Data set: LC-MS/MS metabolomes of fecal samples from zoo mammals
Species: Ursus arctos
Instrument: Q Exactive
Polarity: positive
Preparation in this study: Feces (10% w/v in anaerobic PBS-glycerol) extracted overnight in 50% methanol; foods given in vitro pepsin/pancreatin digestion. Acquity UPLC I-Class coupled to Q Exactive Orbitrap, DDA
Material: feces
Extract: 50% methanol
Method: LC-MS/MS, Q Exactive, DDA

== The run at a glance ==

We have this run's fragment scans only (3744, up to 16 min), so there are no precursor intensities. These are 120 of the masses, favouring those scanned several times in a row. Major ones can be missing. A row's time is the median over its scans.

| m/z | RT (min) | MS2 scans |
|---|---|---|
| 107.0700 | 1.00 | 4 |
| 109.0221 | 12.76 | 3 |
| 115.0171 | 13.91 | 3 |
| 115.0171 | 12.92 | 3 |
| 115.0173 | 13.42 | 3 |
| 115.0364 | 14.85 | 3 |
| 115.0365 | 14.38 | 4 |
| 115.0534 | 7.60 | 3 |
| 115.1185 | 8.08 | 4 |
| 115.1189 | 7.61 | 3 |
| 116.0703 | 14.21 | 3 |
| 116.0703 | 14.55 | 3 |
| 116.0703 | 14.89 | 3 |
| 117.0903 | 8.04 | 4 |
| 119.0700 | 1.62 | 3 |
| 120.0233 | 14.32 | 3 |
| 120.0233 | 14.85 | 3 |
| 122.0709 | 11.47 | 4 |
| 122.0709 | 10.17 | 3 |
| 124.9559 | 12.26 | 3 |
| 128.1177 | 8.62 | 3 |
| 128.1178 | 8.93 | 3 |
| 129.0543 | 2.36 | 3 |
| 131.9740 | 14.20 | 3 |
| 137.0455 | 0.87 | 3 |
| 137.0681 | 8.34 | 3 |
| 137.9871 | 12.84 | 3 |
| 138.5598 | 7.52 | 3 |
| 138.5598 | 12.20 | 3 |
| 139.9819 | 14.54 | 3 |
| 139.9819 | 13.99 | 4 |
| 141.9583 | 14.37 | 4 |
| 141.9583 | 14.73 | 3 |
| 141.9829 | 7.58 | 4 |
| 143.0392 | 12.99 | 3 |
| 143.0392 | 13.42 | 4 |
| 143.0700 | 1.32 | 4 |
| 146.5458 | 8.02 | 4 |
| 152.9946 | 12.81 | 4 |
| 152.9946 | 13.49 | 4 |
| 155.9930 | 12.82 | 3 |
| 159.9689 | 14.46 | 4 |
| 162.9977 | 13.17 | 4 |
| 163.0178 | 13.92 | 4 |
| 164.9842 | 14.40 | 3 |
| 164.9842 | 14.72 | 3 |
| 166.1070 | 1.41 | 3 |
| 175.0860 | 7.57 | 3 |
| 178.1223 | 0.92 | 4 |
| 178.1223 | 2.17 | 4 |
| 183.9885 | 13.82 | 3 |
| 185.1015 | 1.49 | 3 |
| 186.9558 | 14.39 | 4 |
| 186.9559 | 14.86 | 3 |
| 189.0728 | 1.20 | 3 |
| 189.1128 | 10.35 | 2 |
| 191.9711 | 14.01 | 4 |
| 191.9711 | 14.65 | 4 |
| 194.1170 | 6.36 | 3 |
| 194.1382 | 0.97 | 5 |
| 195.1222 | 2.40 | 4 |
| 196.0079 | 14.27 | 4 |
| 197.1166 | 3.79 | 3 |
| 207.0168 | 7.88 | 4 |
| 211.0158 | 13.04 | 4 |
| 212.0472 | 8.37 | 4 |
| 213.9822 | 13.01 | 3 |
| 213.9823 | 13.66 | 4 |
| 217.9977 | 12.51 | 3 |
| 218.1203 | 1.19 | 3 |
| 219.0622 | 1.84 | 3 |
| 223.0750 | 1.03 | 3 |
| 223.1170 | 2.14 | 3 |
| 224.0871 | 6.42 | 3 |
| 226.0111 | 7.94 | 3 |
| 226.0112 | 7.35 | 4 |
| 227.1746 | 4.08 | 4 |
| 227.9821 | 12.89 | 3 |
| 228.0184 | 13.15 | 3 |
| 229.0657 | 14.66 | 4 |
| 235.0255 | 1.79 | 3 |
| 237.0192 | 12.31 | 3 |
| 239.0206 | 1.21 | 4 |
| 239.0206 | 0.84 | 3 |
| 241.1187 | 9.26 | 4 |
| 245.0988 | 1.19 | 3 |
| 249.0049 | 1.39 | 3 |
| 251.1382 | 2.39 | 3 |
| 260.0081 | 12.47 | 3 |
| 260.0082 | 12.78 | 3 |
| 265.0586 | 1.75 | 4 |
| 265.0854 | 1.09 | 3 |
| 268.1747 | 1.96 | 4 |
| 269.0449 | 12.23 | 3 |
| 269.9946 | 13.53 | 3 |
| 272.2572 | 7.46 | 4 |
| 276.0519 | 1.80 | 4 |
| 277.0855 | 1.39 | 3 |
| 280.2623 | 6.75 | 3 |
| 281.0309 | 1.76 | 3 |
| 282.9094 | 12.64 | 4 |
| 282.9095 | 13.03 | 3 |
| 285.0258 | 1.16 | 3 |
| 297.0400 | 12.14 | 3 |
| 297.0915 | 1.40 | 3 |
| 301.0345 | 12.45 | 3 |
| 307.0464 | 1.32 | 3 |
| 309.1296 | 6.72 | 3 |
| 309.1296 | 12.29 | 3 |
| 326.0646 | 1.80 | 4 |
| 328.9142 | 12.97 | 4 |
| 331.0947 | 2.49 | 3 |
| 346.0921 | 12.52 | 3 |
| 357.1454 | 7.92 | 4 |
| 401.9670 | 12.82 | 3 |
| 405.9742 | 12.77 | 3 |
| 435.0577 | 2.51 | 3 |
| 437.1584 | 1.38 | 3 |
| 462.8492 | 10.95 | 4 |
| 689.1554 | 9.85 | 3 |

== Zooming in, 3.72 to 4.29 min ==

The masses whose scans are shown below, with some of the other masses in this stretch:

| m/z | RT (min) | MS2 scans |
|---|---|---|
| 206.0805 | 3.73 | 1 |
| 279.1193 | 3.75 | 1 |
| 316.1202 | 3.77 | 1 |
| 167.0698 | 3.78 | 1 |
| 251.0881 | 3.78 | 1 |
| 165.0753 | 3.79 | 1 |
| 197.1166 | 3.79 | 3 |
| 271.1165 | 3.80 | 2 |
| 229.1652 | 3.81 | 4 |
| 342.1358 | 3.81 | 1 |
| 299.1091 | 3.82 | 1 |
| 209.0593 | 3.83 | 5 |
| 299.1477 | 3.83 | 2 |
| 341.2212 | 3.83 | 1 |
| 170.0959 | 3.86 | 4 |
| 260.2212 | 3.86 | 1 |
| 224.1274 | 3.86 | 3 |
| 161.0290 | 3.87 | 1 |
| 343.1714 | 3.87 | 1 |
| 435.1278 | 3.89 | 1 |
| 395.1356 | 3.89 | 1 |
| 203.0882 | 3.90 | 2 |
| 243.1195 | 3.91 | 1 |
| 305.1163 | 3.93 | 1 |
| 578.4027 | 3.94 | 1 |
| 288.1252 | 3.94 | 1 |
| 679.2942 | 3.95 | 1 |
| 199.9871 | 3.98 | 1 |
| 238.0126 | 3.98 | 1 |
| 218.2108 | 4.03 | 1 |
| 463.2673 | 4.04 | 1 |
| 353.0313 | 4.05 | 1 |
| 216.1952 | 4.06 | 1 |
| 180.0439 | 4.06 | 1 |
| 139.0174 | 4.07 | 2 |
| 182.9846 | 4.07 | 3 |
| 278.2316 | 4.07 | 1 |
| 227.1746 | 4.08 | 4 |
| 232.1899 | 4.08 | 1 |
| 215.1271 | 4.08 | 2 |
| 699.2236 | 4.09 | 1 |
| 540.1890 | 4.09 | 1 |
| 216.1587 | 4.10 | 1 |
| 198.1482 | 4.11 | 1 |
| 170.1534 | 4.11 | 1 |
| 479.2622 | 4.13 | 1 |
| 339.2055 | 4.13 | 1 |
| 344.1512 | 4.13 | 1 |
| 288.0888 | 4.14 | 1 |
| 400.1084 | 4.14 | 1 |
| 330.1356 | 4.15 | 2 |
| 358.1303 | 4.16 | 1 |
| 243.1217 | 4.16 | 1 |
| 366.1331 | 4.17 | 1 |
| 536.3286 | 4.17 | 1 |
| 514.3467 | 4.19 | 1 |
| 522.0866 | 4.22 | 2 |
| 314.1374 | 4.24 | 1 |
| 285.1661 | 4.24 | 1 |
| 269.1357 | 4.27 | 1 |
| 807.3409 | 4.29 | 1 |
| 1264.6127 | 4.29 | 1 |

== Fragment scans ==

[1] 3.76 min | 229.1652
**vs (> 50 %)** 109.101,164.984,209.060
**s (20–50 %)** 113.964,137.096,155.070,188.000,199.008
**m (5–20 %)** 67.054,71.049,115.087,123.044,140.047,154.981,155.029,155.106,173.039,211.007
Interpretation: The ion is C10H21N4O2+. This scan alone may not settle the call. Some main peaks are unassigned, so the spectrum may be mixed.

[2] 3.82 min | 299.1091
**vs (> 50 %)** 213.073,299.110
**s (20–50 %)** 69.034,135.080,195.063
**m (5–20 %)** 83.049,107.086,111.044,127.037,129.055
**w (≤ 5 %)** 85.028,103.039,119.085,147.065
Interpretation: [M+Na]+ of C12H20O7, probably 3R-[3R-(3R-Hydroxybutyryloxy)-butyryloxy)buteric acid, CC(O)CC(=O)OC(C)CC(=O)OC(C)CC(=O)O. Estimated probability 0.71.
Possible structures for C12H20O7 [M+Na]+ (probability):
- 71% 3R-[3R-(3R-Hydroxybutyryloxy)-butyryloxy)buteric acid, CC(O)CC(=O)OC(C)CC(=O)OC(C)CC(=O)O
- 29% none of these
Peaks:
- 299.110 precursor
- 213.073 C8H14NaO5+ loss of C4H6O2
- 195.063 C8H12NaO4+ loss of C4H8O3
- 147.065 C6H11O4+ loss of C6H9NaO3
- 135.080 C9H11O+
- 129.055 C6H9O3+ loss of C6H11NaO4
- 127.037 C4H8NaO3+ loss of C8H12O4
- 111.044 C6H7O2+ loss of C6H13NaO5
- 107.086 C8H11+ loss of C4H9NaO7
- 85.028 C4H5O2+
- 83.049 C5H7O+
- 69.034 C4H5O+

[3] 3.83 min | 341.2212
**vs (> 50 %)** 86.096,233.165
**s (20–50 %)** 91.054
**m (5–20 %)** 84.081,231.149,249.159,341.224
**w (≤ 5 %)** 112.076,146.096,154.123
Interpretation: The ion is C21H29N2O2+. Estimated probability 1.00.
Peaks:
- 341.224 precursor
- 249.159 C14H21N2O2+ loss of C7H8
- 233.165 C14H21N2O+ loss of C7H8O
- 231.149 C14H19N2O+ loss of C7H10O
- 91.054 C7H7+
- 86.096 C5H12N+
- 84.081 C5H10N+

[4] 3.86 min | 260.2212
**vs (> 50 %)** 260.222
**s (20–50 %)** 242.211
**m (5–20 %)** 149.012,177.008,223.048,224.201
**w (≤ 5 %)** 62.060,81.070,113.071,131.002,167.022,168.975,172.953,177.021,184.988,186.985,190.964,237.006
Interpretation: C14H30NO3+; most likely C14H29NO3 as [M+H]+. No structure assigned. Estimated probability 0.84.
Possible structures for C14H29NO3 [M+H]+ (probability):
- 40% 12-(2-hydroxyethylamino)dodecanoic acid, O=C(O)CCCCCCCCCCCNCCO
- 7% 2-(hydroxymethyl)-5-nonylpyrrolidine-3,4-diol, CCCCCCCCCC1NC(CO)C(O)C1O
- 53% none of these
Peaks:
- 260.222 precursor
- 242.211 C14H28NO2+ loss of H2O
- 224.201 C14H26NO+ loss of 2 H2O
- 62.060 C2H8NO+ loss of C12H22O2

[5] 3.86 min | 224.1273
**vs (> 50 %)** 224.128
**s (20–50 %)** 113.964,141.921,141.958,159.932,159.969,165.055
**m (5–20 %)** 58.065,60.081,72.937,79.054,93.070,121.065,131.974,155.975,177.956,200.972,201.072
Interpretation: Ion formula probably C12H18NO3+. Another ion of the same compound would help confirm this. Some main peaks are unassigned, so the spectrum may be mixed.

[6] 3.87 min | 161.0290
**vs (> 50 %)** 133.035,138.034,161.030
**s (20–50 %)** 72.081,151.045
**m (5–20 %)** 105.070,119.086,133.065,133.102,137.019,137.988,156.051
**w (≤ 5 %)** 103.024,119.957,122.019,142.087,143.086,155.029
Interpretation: Reads as magnesium adduct ion (MgC4H9O5+). Estimated probability 0.55.

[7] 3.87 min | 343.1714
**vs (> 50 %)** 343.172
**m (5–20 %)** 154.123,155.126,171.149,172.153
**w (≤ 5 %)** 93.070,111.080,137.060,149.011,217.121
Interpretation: Ion formula probably C15H28NaO7+. Another ion of the same compound would help confirm this.

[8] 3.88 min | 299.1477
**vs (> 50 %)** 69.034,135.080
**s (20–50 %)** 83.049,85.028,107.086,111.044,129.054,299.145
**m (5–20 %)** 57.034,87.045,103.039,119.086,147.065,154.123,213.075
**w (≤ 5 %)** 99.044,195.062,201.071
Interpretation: C15H23O6+; most likely C15H22O6 as [M+H]+. No structure assigned. Estimated probability 0.97.
Possible structures for C15H22O6 [M+H]+ (probability):
- 14% Cc1ccc(C2OCC(O)C(C(O)C(O)CO)O2)cc1C
- 11% Cc1ccc(C2OC(CO)C(O)C(C(O)CO)O2)cc1C
- 5% Cc1ccc(C2OCC(O)C(C(O)C(O)CO)O2)c(C)c1
- 70% none of these
Peaks:
- 213.075 C10H13O5+ loss of C5H10O
- 147.065 C6H11O4+ loss of C9H12O2
- 135.080 C9H11O+ loss of C6H12O5
- 129.054 C6H9O3+ loss of C9H14O3
- 119.086 C9H11+ loss of C6H12O6
- 111.044 C6H7O2+ loss of C9H16O4
- 107.086 C8H11+ loss of C7H12O6
- 103.039 C4H7O3+ loss of C11H16O3
- 99.044 C5H7O2+
- 87.045 C4H7O2+
- 85.028 C4H5O2+
- 83.049 C5H7O+
- 69.034 C4H5O+
- 57.034 C3H5O+

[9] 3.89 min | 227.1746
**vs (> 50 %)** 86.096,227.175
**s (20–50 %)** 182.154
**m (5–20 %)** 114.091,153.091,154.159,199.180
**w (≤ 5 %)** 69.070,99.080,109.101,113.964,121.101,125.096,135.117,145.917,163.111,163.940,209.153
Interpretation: C12H23N2O2+; most likely C12H22N2O2 as [M+H]+. No structure assigned. Estimated probability 0.94.
Possible structures for C12H22N2O2 [M+H]+ (probability):
- 51% Cyclo(L-leucyl-leucyl), CC(C)CC1NC(=O)C(CC(C)C)NC1=O
- 4% Cyclo-(Leu-Ile), CCC(C)C1N=C(O)C(CC(C)C)N=C1O
- 45% none of these
Peaks:
- 227.175 precursor
- 199.180 C11H23N2O+ loss of CO
- 182.154 C11H20NO+ loss of CH3NO
- 163.111 C11H15O+
- 154.159 C10H20N+ loss of C2H3NO2
- 153.091 C9H13O2+ loss of C3H10N2
- 114.091 C6H12NO+ loss of C6H11NO
- 86.096 C5H12N+ loss of C7H11NO2

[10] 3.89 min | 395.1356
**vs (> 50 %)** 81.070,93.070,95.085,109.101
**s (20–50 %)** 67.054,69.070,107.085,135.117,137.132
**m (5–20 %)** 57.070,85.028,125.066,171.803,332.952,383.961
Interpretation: Small ions: 137.132 C10H17+, 109.101 C8H13+, 107.085 C8H11+, 95.085 C7H11+, 93.070 C7H9+, 85.028 C4H5O2+, 81.070 C6H9+, 69.070 C5H9+, 67.054 C5H7+, 57.070 C4H9+.

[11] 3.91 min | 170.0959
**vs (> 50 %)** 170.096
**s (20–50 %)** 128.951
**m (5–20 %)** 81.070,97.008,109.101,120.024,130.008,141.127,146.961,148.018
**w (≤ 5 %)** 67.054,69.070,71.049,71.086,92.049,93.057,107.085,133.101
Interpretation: Ion formula probably C12H12N+.

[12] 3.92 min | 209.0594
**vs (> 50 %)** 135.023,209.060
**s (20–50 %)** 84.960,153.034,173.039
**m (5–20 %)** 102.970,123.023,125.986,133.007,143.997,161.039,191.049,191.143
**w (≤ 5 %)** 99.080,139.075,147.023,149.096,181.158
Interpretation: Precursor loses H2O to 191.049, 2 H2O to 173.039. Small ions: 99.080 C6H11O+.

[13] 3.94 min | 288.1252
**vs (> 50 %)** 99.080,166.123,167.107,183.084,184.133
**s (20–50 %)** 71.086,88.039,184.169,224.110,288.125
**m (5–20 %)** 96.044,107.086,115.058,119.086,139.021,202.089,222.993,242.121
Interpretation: The ion is C13H22NO4S+. Estimated probability 0.95.
Peaks:
- 288.125 precursor
- 242.121 C12H20NO2S+ loss of CH2O2
- 224.110 C12H18NOS+ loss of CH2O2 + H2O
- 202.089 C9H16NO2S+ loss of C4H6O2
- 184.169 C11H22NO+ loss of C2O3S
- 184.133 C10H18NO2+ loss of C3H4O2S
- 183.084 C10H15OS+ loss of C3H7NO3
- 167.107 C10H15O2+ loss of C3H7NO2S
- 166.123 C10H16NO+ loss of C3H6O3S
- 139.021 C7H7OS+ loss of C6H15NO3
- 119.086 C9H11+ loss of C4H11NO4S
- 115.058 C6H11S+ loss of C7H11NO4
- 107.086 C8H11+ loss of C5H11NO4S
- 99.080 C6H11O+ loss of C7H11NO3S
- 96.044 C5H6NO+ loss of C8H16O3S
- 88.039 C3H6NO2+
- 71.086 C5H11+

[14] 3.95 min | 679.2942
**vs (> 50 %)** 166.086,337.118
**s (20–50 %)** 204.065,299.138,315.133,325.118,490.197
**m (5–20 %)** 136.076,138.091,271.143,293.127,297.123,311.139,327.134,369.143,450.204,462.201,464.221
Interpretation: [M+H]+ of C35H42N4O10; best candidate, uncertain: Hv-NCC-1, COC(=O)C1C(=O)c2c([nH]c(Cc3[nH]c(C=O)c(C)c3CCO)c2C)C1c1[nH]c(CC2NC(=O)C(C(O)CO)=C2C)c(C)c1CCC(=O)O. Estimated probability 0.56.
Possible structures for C35H42N4O10 [M+H]+ (probability):
- 56% Hv-NCC-1, COC(=O)C1C(=O)c2c([nH]c(Cc3[nH]c(C=O)c(C)c3CCO)c2C)C1c1[nH]c(CC2NC(=O)C(C(O)CO)=C2C)c(C)c1CCC(=O)O
- 44% none of these
Peaks:
- 490.197 C27H28N3O6+ loss of C8H15NO4
- 462.201 C26H28N3O5+
- 337.118 C19H17N2O4+
- 327.134 C18H19N2O4+
- 325.118 C18H17N2O4+
- 315.133 C17H19N2O4+
- 311.139 C18H19N2O3+
- 299.138 C17H19N2O3+
- 297.123 C17H17N2O3+
- 204.065 C11H10NO3+
- 166.086 C9H12NO2+
- 138.091 C8H12NO+
- 136.076 C8H10NO+

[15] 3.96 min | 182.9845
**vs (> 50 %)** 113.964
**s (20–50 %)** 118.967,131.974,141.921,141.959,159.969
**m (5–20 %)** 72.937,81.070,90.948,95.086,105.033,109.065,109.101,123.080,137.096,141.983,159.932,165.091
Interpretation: Reads as inorganic or metal-containing ion. Estimated probability 0.80.

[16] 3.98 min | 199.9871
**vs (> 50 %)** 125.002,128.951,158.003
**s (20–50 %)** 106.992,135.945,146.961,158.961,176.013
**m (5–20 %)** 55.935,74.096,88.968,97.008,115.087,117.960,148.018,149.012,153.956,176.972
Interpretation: Reads as iron adduct ion (FeC5H8N2O3+). Estimated probability 0.95.

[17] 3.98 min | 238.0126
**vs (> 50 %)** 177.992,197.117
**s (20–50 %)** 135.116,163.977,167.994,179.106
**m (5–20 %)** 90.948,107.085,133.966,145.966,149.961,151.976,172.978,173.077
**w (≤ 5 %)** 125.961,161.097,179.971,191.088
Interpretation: Reads as iron adduct ion (FeC6H14O6+). Estimated probability 0.79.

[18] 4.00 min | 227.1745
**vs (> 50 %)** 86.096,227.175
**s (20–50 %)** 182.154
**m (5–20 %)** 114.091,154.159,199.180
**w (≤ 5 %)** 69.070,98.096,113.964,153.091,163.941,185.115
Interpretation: C12H23N2O2+; most likely C12H22N2O2 as [M+H]+. No structure assigned. Estimated probability 0.97. Likely class: Carboxylic acids and derivatives.
Possible structures for C12H22N2O2 [M+H]+ (probability):
- 51% Cyclo(L-leucyl-leucyl), CC(C)CC1NC(=O)C(CC(C)C)NC1=O
- 4% Cyclo-(Leu-Ile), CCC(C)C1N=C(O)C(CC(C)C)N=C1O
- 45% none of these
Peaks:
- 227.175 precursor
- 199.180 C11H23N2O+ loss of CO
- 182.154 C11H20NO+ loss of CH3NO
- 154.159 C10H20N+ loss of C2H3NO2
- 114.091 C6H12NO+ loss of C6H11NO
- 86.096 C5H12N+ loss of C7H11NO2

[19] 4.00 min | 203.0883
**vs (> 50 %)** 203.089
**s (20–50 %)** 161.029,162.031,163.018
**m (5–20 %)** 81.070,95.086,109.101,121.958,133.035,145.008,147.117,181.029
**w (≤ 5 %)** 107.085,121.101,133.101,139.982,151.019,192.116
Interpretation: Ion formula probably C7H16NaO5+. Another ion of the same compound would help confirm this. Some main peaks are unassigned, so the spectrum may be mixed.

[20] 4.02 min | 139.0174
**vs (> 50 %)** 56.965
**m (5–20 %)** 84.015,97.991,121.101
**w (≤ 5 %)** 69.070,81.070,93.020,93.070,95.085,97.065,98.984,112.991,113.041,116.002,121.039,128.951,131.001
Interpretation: Reads as calcium adduct ion (CaC4H7N2O+). Estimated probability 0.92.

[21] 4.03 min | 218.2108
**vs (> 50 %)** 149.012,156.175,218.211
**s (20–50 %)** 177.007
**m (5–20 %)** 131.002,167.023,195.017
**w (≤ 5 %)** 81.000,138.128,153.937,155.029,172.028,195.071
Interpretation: C12H28NO2+; most likely C12H27NO2 as [M+H]+. No structure assigned.

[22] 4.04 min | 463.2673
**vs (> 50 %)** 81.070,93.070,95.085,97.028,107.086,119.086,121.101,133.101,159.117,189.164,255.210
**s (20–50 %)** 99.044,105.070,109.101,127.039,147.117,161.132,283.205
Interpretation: Ion formula probably C26H39O7+. Estimated probability 0.50.
Peaks:
- 283.205 C20H27O+ loss of C6H12O6
- 255.210 C19H27+
- 189.164 C14H21+
- 161.132 C12H17+
- 159.117 C12H15+
- 147.117 C11H15+
- 133.101 C10H13+
- 127.039 C6H7O3+
- 121.101 C9H13+
- 119.086 C9H11+
- 109.101 C8H13+
- 107.086 C8H11+
- 105.070 C8H9+
- 99.044 C5H7O2+
- 97.028 C5H5O2+
- 95.085 C7H11+
- 93.070 C7H9+
- 81.070 C6H9+

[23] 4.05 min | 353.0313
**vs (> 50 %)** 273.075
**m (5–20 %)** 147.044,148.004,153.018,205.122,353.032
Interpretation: C15H13O8S+; most likely C15H12O8S as [M+H]+. No structure assigned. Estimated probability 0.97.
Peaks:
- 353.032 precursor
- 273.075 C15H13O5+ loss of SO3
- 153.018 C7H5O4+
- 147.044 C9H7O2+

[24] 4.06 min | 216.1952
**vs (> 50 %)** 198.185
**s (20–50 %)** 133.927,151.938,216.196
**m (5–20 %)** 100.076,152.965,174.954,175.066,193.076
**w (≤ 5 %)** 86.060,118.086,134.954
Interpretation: C12H26NO2+; most likely C12H25NO2 as [M+H]+. No structure assigned. Estimated probability 0.92.
Peaks:
- 216.196 precursor
- 198.185 C12H24NO+ loss of H2O
- 100.076 C5H10NO+ loss of C7H16O

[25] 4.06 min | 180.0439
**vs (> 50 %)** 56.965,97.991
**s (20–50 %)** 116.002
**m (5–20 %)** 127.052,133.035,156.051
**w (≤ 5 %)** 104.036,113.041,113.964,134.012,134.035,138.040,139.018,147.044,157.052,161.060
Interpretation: Reads as calcium adduct ion (CaC6H10N3O+). Estimated probability 0.94.

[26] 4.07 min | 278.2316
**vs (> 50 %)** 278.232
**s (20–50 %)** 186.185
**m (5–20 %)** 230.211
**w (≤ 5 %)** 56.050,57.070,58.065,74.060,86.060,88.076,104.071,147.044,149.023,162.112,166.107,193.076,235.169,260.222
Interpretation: The ion is C14H32NO4+. Estimated probability 0.97.
Peaks:
- 278.232 precursor
- 230.211 C13H28NO2+ loss of CH4O2
- 186.185 C11H24NO+ loss of C3H8O3
- 166.107 C6H16NO4+ loss of C8H16
- 104.071 C4H10NO2+ loss of C10H22O2
- 88.076 C4H10NO+ loss of C10H22O3
- 86.060 C4H8NO+
- 74.060 C3H8NO+
- 58.065 C3H8N+

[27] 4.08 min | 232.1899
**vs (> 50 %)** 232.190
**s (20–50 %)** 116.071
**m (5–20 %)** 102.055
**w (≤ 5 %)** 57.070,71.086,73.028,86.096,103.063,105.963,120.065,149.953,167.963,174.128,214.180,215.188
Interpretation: The ion is C12H26NO3+. Estimated probability 0.99.
Peaks:
- 232.190 precursor
- 214.180 C12H24NO2+ loss of H2O
- 116.071 C5H10NO2+ loss of C7H16O
- 102.055 C4H8NO2+ loss of C8H18O
- 86.096 C5H12N+ loss of C7H14O3
- 73.028 C3H5O2+ loss of C9H21NO

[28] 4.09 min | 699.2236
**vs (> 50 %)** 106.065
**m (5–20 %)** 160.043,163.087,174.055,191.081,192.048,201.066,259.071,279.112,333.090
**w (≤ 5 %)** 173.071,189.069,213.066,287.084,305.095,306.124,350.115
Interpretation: The ion is C32H39N6O8S2+. Estimated probability 0.99. Likely class: Peptidomimetics.
Peaks:
- 192.048 C10H10NOS+
- 191.081 C10H11N2O2+
- 174.055 C10H8NO2+
- 163.087 C9H11N2O+
- 160.043 C6H10NO2S+
- 106.065 C7H8N+

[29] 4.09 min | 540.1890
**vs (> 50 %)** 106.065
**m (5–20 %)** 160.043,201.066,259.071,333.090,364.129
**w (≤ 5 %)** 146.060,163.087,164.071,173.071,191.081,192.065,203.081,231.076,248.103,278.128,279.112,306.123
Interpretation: C26H30N5O6S+; most likely C26H29N5O6S as [M+H]+. No structure assigned. Estimated probability 0.97. Likely class: Peptidomimetics.
Peaks:
- 191.081 C10H11N2O2+
- 164.071 C9H10NO2+
- 160.043 C6H10NO2S+
- 106.065 C7H8N+

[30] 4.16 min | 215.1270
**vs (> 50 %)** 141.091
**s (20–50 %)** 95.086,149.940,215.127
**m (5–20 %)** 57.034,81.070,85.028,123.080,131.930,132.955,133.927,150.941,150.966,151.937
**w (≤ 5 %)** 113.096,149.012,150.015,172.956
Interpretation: C11H19O4+; most likely C11H18O4 as [M+H]+. No structure assigned. Estimated probability 0.74.
Peaks:
- 215.127 precursor
- 141.091 C8H13O2+ loss of C3H6O2
- 123.080 C8H11O+ loss of C3H8O3
- 113.096 C7H13O+ loss of C4H6O3
- 95.086 C7H11+ loss of C4H8O4
- 85.028 C4H5O2+ loss of C7H14O2
- 81.070 C6H9+ loss of C5H10O4
- 57.034 C3H5O+ loss of C8H14O3

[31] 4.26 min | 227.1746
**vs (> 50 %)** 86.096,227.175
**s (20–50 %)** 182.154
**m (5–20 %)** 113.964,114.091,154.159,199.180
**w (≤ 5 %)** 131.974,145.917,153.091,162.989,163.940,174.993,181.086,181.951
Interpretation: C12H23N2O2+; most likely C12H22N2O2 as [M+H]+. No structure assigned. Estimated probability 0.96.
Possible structures for C12H22N2O2 [M+H]+ (probability):
- 51% Cyclo(L-leucyl-leucyl), CC(C)CC1NC(=O)C(CC(C)C)NC1=O
- 4% Cyclo-(Leu-Ile), CCC(C)C1N=C(O)C(CC(C)C)N=C1O
- 45% none of these
Peaks:
- 227.175 precursor
- 199.180 C11H23N2O+ loss of CO
- 182.154 C11H20NO+ loss of CH3NO
- 154.159 C10H20N+ loss of C2H3NO2
- 114.091 C6H12NO+ loss of C6H11NO
- 86.096 C5H12N+ loss of C7H11NO2

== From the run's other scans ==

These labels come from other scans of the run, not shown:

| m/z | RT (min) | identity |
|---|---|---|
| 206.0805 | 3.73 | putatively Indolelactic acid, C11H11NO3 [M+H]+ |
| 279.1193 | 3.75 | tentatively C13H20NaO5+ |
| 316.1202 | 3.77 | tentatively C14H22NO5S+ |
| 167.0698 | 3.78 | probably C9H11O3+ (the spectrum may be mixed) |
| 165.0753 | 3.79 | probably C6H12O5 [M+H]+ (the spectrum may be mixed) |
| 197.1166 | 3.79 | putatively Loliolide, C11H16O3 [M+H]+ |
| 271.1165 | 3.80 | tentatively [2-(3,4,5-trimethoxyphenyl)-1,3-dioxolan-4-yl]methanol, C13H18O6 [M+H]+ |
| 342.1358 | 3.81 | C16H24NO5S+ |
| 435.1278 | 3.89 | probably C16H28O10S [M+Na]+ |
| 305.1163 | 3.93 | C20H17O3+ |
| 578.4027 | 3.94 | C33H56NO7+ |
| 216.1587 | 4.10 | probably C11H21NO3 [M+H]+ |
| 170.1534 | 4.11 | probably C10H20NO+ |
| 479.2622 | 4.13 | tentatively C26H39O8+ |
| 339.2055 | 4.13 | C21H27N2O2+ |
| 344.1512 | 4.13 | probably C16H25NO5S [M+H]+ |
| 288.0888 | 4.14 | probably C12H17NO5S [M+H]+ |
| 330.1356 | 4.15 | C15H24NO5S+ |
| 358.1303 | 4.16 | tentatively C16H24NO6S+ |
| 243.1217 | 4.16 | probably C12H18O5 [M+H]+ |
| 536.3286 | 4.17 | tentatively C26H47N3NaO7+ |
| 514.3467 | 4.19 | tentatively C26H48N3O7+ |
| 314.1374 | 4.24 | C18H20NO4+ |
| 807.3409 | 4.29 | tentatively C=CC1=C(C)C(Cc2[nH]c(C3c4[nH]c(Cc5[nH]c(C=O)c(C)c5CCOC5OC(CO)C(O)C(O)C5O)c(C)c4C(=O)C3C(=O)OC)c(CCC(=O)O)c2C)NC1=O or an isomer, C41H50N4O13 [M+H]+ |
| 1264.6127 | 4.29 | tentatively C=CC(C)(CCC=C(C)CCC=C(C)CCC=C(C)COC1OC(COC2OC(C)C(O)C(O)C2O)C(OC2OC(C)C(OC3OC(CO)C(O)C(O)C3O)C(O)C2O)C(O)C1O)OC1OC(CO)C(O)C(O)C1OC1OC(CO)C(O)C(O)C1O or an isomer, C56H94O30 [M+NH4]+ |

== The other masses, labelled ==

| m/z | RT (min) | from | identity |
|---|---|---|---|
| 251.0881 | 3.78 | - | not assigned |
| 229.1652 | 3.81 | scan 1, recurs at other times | probably C10H21N4O2+ (the spectrum may be mixed) (perhaps background, or a peak's tail) |
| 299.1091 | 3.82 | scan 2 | likely 3R-[3R-(3R-Hydroxybutyryloxy)-butyryloxy)buteric acid, C12H20O7 [M+Na]+ |
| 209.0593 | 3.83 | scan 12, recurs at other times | not assigned (perhaps background, or a peak's tail) |
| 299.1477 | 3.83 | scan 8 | probably C15H22O6 [M+H]+ |
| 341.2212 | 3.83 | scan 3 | C21H29N2O2+ |
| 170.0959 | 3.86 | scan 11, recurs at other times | tentatively C12H12N+ (perhaps background, or a peak's tail) |
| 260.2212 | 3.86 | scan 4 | probably C14H29NO3 [M+H]+ |
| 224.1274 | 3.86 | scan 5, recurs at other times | tentatively C12H18NO3+ (the spectrum may be mixed) (perhaps background, or a peak's tail) |
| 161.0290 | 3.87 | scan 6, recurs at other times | probably a magnesium adduct ion (perhaps background, or a peak's tail) |
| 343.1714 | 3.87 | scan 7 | tentatively C15H28NaO7+ |
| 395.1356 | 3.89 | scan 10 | not assigned |
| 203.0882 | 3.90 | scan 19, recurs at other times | tentatively C7H16NaO5+ (the spectrum may be mixed) (perhaps background, or a peak's tail) |
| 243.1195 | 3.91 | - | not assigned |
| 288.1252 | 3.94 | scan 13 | C13H22NO4S+ |
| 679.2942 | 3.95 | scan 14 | tentatively Hv-NCC-1, C35H42N4O10 [M+H]+ |
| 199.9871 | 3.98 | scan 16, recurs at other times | probably an iron adduct ion (perhaps background, or a peak's tail) |
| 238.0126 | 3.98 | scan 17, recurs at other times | probably an iron adduct ion (perhaps background, or a peak's tail) |
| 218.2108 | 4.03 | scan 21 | probably C12H27NO2 [M+H]+ |
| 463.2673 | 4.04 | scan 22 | tentatively C26H39O7+ |
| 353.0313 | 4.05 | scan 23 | probably C15H12O8S [M+H]+ |
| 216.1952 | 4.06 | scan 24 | probably C12H25NO2 [M+H]+ |
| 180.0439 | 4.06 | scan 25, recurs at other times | probably a calcium adduct ion (perhaps background, or a peak's tail) |
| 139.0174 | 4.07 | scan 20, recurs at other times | probably a calcium adduct ion (perhaps background, or a peak's tail) |
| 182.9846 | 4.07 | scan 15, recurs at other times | probably an inorganic or metal-containing ion (perhaps background, or a peak's tail) |
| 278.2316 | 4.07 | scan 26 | C14H32NO4+ |
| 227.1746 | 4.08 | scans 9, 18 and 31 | probably C12H22N2O2 [M+H]+ |
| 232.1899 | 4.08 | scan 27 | C12H26NO3+ |
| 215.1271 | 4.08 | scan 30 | probably C11H18O4 [M+H]+ |
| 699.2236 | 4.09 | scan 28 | C32H39N6O8S2+ |
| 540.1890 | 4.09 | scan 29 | probably C26H29N5O6S [M+H]+ |
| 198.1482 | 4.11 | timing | probably [M+H-H2O]+ of the molecule that gives 216.1587 (C11H21NO3) |
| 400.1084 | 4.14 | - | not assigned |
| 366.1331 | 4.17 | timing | probably [M+Na]+ of the molecule that gives 344.1512 (C16H25NO5S) |
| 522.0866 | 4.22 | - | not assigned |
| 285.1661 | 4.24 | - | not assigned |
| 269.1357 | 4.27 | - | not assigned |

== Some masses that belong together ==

- At 4.10 min, 2 masses probably come from one molecule, C11H21NO3: 216.1587 [M+H]+ and 198.1482 [M+H-H2O]+.
- At 4.13 min, 2 masses probably come from one molecule, C16H25NO5S: 344.1512 [M+H]+ and 366.1331 [M+Na]+.